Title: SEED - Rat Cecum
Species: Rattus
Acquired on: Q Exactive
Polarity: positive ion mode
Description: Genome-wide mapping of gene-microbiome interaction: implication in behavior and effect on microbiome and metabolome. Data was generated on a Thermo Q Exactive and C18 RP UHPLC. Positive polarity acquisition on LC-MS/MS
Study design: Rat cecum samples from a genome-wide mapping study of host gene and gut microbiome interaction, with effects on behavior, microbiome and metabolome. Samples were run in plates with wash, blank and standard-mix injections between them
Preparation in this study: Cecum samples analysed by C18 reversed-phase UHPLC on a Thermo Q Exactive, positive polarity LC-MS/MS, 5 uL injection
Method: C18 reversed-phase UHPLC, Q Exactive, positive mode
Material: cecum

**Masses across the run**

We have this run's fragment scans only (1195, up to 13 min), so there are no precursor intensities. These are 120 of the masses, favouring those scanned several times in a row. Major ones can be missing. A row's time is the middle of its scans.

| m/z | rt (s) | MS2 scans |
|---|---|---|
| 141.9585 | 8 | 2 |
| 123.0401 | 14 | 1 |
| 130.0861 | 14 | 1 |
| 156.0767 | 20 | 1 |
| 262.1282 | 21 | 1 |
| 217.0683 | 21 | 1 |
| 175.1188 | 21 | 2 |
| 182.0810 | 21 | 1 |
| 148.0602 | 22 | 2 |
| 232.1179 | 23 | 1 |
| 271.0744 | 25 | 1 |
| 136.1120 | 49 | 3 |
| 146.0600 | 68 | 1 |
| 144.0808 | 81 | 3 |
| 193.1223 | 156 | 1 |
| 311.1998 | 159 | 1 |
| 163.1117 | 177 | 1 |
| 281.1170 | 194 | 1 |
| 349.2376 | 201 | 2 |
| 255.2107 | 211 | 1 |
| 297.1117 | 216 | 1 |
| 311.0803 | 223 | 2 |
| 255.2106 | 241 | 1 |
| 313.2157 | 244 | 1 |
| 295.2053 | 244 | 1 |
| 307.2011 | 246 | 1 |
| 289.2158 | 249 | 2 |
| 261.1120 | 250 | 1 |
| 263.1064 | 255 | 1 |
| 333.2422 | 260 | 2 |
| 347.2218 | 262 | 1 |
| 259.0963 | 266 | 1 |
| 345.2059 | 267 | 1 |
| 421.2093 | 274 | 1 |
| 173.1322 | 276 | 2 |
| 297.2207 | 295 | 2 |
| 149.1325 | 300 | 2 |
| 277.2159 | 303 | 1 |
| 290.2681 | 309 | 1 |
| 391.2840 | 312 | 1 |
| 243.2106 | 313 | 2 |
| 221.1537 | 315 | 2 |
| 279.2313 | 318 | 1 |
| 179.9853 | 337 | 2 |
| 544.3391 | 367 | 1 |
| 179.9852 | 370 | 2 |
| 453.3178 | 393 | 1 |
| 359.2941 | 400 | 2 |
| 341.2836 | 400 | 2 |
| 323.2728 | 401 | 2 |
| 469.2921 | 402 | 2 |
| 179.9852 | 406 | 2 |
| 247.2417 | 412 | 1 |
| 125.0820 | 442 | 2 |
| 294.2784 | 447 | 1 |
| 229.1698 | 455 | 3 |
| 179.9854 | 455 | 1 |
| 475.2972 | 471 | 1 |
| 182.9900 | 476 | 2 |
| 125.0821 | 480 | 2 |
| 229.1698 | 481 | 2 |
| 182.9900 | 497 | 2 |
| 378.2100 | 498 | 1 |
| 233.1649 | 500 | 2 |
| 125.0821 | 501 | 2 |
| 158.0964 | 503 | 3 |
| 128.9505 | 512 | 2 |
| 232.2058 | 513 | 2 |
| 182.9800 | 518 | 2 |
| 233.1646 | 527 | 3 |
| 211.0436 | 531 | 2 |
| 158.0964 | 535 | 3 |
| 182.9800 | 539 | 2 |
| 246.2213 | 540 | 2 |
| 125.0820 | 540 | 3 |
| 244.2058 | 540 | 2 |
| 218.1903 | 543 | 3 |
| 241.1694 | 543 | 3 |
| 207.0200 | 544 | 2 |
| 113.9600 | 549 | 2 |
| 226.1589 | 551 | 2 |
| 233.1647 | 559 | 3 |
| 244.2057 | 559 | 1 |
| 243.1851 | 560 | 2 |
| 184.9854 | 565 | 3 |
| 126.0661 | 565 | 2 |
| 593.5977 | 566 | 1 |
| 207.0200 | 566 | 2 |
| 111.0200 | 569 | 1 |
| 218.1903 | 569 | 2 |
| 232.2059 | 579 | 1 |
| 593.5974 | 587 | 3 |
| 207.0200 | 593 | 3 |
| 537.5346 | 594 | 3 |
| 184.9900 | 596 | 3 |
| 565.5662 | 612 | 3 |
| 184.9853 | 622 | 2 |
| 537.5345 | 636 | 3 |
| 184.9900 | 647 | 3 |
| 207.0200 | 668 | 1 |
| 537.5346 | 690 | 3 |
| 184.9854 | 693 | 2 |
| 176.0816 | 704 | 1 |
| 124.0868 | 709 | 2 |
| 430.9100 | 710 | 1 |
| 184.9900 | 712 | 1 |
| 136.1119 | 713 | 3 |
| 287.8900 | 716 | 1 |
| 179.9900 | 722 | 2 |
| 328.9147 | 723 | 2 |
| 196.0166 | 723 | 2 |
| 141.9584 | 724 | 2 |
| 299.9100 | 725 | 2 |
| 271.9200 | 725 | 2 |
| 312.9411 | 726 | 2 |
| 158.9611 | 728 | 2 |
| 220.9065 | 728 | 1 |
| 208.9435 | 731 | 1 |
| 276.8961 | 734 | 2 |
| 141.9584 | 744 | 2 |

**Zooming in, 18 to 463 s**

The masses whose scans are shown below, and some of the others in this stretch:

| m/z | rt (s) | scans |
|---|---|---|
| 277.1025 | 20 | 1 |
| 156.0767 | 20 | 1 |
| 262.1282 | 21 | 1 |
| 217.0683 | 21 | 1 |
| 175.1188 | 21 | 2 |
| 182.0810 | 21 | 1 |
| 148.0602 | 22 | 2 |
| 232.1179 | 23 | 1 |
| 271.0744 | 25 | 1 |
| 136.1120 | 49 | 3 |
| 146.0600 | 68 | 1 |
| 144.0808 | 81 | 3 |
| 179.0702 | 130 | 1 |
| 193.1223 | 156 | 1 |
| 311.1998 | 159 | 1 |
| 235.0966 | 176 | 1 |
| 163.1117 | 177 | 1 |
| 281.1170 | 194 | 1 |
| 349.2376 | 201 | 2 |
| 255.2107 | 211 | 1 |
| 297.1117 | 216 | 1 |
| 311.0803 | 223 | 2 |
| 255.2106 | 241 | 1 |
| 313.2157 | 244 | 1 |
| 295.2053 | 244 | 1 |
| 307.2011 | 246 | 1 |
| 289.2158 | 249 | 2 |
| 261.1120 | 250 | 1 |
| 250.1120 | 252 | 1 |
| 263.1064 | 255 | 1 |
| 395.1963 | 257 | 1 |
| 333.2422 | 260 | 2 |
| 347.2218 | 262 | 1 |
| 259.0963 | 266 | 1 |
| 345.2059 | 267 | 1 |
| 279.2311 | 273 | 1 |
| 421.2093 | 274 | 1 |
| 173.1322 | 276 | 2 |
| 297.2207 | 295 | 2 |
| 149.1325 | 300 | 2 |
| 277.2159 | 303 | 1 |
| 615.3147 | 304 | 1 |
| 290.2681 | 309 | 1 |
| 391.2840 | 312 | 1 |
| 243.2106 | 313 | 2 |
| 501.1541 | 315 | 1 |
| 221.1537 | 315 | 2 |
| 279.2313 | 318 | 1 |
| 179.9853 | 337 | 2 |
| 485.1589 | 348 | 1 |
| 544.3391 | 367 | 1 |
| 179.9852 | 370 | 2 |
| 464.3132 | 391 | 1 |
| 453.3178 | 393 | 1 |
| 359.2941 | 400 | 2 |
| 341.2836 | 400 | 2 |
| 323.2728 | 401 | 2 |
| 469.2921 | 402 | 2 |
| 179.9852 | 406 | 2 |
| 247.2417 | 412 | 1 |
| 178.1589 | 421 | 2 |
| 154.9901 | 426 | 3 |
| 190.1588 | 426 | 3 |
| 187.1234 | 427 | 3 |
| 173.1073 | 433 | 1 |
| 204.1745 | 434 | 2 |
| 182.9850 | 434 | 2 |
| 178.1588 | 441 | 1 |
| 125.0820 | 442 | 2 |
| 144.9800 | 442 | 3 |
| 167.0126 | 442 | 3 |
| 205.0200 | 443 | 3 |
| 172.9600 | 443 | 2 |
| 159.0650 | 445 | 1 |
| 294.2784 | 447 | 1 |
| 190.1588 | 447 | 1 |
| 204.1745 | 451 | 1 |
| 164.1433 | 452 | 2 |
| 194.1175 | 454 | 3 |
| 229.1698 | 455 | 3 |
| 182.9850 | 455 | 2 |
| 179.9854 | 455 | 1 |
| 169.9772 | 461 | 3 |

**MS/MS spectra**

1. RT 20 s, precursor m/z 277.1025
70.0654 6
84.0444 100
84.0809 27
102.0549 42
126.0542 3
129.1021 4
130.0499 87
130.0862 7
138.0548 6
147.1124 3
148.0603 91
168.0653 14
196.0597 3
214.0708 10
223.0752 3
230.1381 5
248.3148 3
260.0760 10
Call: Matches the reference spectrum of .gamma.-Glutamyl-L-glutamic Acid. Formula C10H16N2O7, ion [M+H]+, structure O=C(O)C(N)CCC(=O)NC(CCC(=O)O)C(=O)O. (Organic acids and derivatives / Carboxylic acids and derivatives).
Assigned peaks:
- m/z 70.0654 C4H8N+
- m/z 84.0444 C4H6NO+
- m/z 84.0809 C5H10N+
- m/z 102.0549 C4H8NO2+ from *CCC(N)C(=O)O
- m/z 130.0499 C5H8NO3+ from *C(=O)CCC(N)C(=O)O
- m/z 130.0862 C6H12NO2+
- m/z 148.0603 C5H10NO4+ from *NC(CCC(=O)O)C(=O)O
- m/z 168.0653 C8H10NO3+
- m/z 196.0597 C9H10NO4+
- m/z 214.0708 C9H12NO5+
- m/z 260.0760 C10H14NO7+

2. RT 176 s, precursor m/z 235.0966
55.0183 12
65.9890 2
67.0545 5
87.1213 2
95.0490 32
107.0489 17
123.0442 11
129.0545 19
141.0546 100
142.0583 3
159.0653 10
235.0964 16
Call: Ion C13H15O4+, likely [M+H]+ of C13H14O4; structure open.
Assigned peaks:
- m/z 55.0183 C3H3O+
- m/z 67.0545 C5H7+
- m/z 95.0490 C6H7O+
- m/z 107.0489 C7H7O+
- m/z 123.0442 C7H7O2+
- m/z 129.0545 C6H9O3+
- m/z 141.0546 C7H9O3+
- m/z 159.0653 C7H11O4+
- m/z 235.0964 precursor

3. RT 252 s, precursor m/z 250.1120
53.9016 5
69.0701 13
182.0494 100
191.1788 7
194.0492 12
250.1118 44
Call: Ion C11H16N5S+, likely [M+H]+ of C11H15N5S; structure open.
Candidates for C11H15N5S [M+H]+, with the chance of each:
- N-(3-methylbut-2-enyl)-2-methylsulfanyl-7H-purin-6-amine, CSc1nc(NCC=C(C)C)c2[nH]cnc2n1 (0.22)
- none of these (0.78)
Assigned peaks:
- m/z 69.0701 C5H9+
- m/z 182.0494 C6H8N5S+
- m/z 194.0492 C7H8N5S+
- m/z 250.1118 precursor

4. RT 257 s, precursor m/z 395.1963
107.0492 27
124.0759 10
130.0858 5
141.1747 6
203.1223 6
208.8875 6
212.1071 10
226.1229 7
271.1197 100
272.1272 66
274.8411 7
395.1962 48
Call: Best ion formula, uncertain: C23H27N2O4+.
Assigned peaks:
- m/z 107.0492 C7H7O+
- m/z 124.0759 C7H10NO+
- m/z 130.0858 C6H12NO2+
- m/z 212.1071 C14H14NO+
- m/z 226.1229 C15H16NO+
- m/z 271.1197 C16H17NO3+•
- m/z 272.1272 C16H18NO3+
- m/z 395.1962 precursor

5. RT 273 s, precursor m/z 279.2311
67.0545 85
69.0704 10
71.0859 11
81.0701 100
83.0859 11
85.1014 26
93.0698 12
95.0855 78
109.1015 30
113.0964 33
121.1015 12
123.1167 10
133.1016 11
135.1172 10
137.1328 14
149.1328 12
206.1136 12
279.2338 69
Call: [M+H-H2O]+ of FA 18:2;O, C18H32O3; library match, given at the level the spectrum supports. Class: fatty acid.
Assigned peaks:
- m/z 67.0545 C5H7+
- m/z 69.0704 C5H9+
- m/z 71.0859 C5H11+
- m/z 81.0701 C6H9+
- m/z 83.0859 C6H11+
- m/z 85.1014 C6H13+
- m/z 93.0698 C7H9+
- m/z 95.0855 C7H11+
- m/z 109.1015 C8H13+
- m/z 113.0964 C7H13O+
- m/z 121.1015 C9H13+
- m/z 123.1167 C9H15+
- m/z 133.1016 C10H13+
- m/z 135.1172 C10H15+
- m/z 137.1328 C10H17+
- m/z 149.1328 C11H17+
- m/z 279.2338 precursor

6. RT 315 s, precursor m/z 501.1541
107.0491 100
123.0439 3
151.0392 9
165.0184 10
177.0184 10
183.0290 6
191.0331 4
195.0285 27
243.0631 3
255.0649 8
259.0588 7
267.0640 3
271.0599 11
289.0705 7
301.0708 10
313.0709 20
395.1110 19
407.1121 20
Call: Ion C29H25O8+, likely [M+H]+ of C29H24O8; structure open. Class: Diarylheptanoids.
Candidates for C29H24O8 [M+H]+, with the chance of each:
- gericudranin D, O=C1c2c(O)c(Cc3ccc(O)cc3)c(O)c(Cc3ccc(O)cc3)c2OC(c2ccc(O)cc2)C1O (0.14)
- none of these (0.86)
Assigned peaks:
- m/z 107.0491 C7H7O+
- m/z 151.0392 C8H7O3+
- m/z 165.0184 C8H5O4+
- m/z 177.0184 C9H5O4+
- m/z 183.0290 C8H7O5+
- m/z 195.0285 C9H7O5+
- m/z 255.0649 C15H11O4+
- m/z 271.0599 C15H11O5+
- m/z 289.0705 C15H13O6+
- m/z 301.0708 C16H13O6+
- m/z 313.0709 C17H13O6+
- m/z 395.1110 C22H19O7+
- m/z 407.1121 C23H19O7+

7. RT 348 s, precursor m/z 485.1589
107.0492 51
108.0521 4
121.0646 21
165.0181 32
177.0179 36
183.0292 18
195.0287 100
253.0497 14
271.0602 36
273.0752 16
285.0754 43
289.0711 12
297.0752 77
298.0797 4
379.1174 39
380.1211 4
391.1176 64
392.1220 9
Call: Ion C29H25O7+, likely [M+H]+ of C29H24O7; structure open. Class: Diarylheptanoids.
Assigned peaks:
- m/z 107.0492 C7H7O+
- m/z 121.0646 C8H9O+
- m/z 165.0181 C8H5O4+
- m/z 177.0179 C9H5O4+
- m/z 183.0292 C8H7O5+
- m/z 195.0287 C9H7O5+
- m/z 253.0497 C15H9O4+
- m/z 271.0602 C15H11O5+
- m/z 273.0752 C15H13O5+
- m/z 285.0754 C16H13O5+
- m/z 289.0711 C15H13O6+
- m/z 297.0752 C17H13O5+
- m/z 379.1174 C22H19O6+
- m/z 391.1176 C23H19O6+

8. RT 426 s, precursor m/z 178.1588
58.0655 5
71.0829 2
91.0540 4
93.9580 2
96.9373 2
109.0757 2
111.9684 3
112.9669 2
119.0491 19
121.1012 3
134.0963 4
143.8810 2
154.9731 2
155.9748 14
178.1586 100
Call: Best ion formula, uncertain: C12H20N+.

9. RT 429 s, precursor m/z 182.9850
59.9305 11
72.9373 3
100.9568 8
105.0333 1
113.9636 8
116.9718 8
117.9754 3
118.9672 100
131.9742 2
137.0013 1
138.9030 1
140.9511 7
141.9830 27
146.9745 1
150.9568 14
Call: Likely inorganic or metal-containing ion.

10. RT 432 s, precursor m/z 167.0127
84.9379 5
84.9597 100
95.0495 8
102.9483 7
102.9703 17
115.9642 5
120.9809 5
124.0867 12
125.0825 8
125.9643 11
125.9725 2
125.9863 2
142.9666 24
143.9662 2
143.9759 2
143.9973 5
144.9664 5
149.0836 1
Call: Likely inorganic or metal-containing ion.

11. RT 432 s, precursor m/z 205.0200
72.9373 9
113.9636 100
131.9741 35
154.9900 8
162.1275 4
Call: Likely inorganic or metal-containing ion.

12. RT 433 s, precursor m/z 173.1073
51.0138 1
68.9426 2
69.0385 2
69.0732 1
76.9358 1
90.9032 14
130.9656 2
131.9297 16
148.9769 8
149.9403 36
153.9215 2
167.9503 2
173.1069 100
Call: Likely inorganic or metal-containing ion.

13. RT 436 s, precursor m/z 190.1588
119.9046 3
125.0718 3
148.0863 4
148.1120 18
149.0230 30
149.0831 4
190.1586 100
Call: Composition C13H20N+; not identified further. A better scan would help confirm this.

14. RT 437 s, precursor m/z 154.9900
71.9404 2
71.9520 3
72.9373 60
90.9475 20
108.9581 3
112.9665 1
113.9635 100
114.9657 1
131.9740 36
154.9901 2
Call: Likely inorganic or metal-containing ion.

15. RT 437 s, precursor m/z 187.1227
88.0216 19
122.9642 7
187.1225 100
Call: Best ion formula, uncertain: C12H15N2+. A better scan would help confirm this.

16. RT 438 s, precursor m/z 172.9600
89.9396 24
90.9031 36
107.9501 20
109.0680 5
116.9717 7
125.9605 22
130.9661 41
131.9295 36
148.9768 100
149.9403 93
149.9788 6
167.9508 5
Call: Likely inorganic or metal-containing ion.

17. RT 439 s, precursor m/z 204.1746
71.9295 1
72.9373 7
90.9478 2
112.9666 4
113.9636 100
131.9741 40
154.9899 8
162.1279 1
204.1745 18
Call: Best ion formula, uncertain: C14H22N+. This ion alone may not settle the call. Some main peaks are unassigned, so the spectrum may be mixed.

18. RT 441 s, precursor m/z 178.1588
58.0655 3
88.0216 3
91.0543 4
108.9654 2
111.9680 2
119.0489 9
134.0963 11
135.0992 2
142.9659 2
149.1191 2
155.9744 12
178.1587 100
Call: Best ion formula, uncertain: C12H20N+.

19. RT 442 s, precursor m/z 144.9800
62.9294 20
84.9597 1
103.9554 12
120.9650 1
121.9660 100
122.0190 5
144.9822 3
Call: Likely inorganic or metal-containing ion.

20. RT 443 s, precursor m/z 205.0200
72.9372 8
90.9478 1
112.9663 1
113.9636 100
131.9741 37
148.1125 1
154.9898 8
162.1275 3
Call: Likely inorganic or metal-containing ion.

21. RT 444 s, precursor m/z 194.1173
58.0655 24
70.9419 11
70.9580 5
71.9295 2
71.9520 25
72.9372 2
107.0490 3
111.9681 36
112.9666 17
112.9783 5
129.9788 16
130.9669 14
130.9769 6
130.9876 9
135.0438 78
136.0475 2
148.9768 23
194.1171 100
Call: Ion C11H16NO2+, likely [M]+ of C11H16NO2; structure open.

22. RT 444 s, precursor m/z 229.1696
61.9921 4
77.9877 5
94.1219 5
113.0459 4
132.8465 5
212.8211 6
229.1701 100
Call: Best ion formula, uncertain: C15H21N2+. A better scan would help confirm this.

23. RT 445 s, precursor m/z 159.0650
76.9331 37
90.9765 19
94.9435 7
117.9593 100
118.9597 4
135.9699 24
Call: Likely inorganic or metal-containing ion.

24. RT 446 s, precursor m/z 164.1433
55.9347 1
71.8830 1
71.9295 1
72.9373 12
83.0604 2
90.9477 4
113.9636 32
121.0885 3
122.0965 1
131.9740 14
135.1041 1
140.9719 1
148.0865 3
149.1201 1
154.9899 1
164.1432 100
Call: Likely inorganic or metal-containing ion.

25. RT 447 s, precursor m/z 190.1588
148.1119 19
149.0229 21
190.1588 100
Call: Composition C13H20N+; not identified further.

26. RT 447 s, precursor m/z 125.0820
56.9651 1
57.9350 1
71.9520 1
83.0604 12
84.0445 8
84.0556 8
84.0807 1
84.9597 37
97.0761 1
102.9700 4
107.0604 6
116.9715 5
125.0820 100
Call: Ion C5H9N4+, likely [M+H]+ of C5H8N4; structure open.

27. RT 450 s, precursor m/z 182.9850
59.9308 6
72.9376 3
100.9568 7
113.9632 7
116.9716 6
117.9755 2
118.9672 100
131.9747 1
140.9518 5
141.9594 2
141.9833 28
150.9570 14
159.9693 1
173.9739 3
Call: Likely inorganic or metal-containing ion.

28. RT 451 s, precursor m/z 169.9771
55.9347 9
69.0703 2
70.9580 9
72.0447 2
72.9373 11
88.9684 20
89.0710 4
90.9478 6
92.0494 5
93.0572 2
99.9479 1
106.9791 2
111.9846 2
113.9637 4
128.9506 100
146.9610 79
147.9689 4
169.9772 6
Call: Likely inorganic or metal-containing ion.

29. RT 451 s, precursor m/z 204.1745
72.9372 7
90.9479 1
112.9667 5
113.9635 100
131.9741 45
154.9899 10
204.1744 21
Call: Best ion formula, uncertain: C14H22N+. This ion alone may not settle the call. Some main peaks are unassigned, so the spectrum may be mixed.

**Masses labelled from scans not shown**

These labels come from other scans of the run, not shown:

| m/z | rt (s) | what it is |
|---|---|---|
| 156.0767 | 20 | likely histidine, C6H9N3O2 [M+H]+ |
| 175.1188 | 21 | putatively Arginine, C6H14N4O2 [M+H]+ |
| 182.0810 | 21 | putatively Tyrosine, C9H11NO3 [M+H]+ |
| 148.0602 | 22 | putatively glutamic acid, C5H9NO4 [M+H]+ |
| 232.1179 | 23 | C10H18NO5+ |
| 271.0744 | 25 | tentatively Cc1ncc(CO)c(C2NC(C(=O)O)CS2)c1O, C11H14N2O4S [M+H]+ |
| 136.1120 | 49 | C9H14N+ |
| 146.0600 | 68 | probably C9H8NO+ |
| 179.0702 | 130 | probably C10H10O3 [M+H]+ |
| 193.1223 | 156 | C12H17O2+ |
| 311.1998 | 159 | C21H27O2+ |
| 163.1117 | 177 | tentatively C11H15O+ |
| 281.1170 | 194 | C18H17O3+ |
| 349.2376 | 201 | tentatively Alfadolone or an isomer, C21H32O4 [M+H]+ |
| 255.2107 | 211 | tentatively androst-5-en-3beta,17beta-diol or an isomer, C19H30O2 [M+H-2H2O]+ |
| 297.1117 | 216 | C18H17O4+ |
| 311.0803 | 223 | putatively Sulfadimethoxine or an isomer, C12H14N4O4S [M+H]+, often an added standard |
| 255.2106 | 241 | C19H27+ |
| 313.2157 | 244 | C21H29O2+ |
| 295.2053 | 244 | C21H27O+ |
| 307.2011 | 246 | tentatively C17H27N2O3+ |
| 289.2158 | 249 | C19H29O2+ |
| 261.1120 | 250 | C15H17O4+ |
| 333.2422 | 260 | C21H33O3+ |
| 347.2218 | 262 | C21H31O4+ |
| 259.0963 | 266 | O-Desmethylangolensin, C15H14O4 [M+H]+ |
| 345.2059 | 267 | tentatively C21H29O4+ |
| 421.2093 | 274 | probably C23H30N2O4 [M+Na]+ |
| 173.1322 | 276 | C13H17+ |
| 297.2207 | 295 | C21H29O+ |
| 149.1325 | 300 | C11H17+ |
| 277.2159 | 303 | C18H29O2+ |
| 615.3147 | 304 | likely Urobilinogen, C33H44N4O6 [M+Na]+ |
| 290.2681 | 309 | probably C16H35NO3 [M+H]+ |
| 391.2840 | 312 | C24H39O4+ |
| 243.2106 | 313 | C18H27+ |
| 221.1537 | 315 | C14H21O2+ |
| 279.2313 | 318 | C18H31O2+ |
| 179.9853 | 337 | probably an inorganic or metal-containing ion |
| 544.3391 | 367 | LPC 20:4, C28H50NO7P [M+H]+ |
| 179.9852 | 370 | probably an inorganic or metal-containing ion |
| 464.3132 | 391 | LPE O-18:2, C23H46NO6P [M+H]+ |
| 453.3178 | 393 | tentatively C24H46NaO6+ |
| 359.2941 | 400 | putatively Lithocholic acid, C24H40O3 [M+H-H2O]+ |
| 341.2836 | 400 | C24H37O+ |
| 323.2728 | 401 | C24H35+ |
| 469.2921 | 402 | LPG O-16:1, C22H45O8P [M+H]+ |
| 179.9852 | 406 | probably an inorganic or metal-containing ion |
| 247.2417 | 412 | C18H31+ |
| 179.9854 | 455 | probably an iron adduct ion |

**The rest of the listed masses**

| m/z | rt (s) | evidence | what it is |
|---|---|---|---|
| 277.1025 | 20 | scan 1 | putatively .gamma.-Glutamyl-L-glutamic Acid, C10H16N2O7 [M+H]+ |
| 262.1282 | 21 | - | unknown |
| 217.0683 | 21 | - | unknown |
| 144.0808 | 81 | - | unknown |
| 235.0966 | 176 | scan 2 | probably C13H14O4 [M+H]+ |
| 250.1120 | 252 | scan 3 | probably C11H15N5S [M+H]+ |
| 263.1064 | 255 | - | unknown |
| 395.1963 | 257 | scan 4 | tentatively C23H27N2O4+ |
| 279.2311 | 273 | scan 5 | putatively FA 18:2;O, C18H32O3 [M+H-H2O]+ |
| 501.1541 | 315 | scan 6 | probably C29H24O8 [M+H]+ |
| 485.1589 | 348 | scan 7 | probably C29H24O7 [M+H]+ |
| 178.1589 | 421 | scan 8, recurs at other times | tentatively C12H20N+ (perhaps background, or a peak's tail) |
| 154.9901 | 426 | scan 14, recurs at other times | probably an inorganic or metal-containing ion (perhaps background, or a peak's tail) |
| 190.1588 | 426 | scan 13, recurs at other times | probably C13H20N+ (perhaps background, or a peak's tail) |
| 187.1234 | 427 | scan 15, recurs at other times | tentatively C12H15N2+ (perhaps background, or a peak's tail) |
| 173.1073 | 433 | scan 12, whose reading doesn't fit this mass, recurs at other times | unknown (perhaps background, or a peak's tail) |
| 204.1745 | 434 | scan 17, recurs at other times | tentatively C14H22N+ (the spectrum may be mixed) (perhaps background, or a peak's tail) |
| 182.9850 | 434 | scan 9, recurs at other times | probably an inorganic or metal-containing ion (perhaps background, or a peak's tail) |
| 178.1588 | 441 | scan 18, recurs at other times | tentatively C12H20N+ (perhaps background, or a peak's tail) |
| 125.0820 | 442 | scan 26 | probably C5H8N4 [M+H]+ |
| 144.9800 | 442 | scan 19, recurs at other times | probably an inorganic or metal-containing ion (perhaps background, or a peak's tail) |
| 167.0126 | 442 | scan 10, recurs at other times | probably an inorganic or metal-containing ion (perhaps background, or a peak's tail) |
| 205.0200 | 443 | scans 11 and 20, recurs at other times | probably an inorganic or metal-containing ion (perhaps background, or a peak's tail) |
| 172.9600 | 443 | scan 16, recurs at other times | probably an inorganic or metal-containing ion (perhaps background, or a peak's tail) |
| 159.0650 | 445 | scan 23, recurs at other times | probably an inorganic or metal-containing ion (perhaps background, or a peak's tail) |
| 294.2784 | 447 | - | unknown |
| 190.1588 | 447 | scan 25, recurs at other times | probably C13H20N+ (perhaps background, or a peak's tail) |
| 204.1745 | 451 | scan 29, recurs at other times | tentatively C14H22N+ (the spectrum may be mixed) (perhaps background, or a peak's tail) |
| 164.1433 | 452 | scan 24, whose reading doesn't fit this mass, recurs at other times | unknown (perhaps background, or a peak's tail) |
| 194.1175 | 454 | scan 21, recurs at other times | probably C11H16NO2 [M]+ (perhaps background, or a peak's tail) |
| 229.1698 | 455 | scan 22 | tentatively C15H21N2+ |
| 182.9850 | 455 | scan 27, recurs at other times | probably an inorganic or metal-containing ion (perhaps background, or a peak's tail) |
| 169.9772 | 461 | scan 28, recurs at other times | probably an inorganic or metal-containing ion (perhaps background, or a peak's tail) |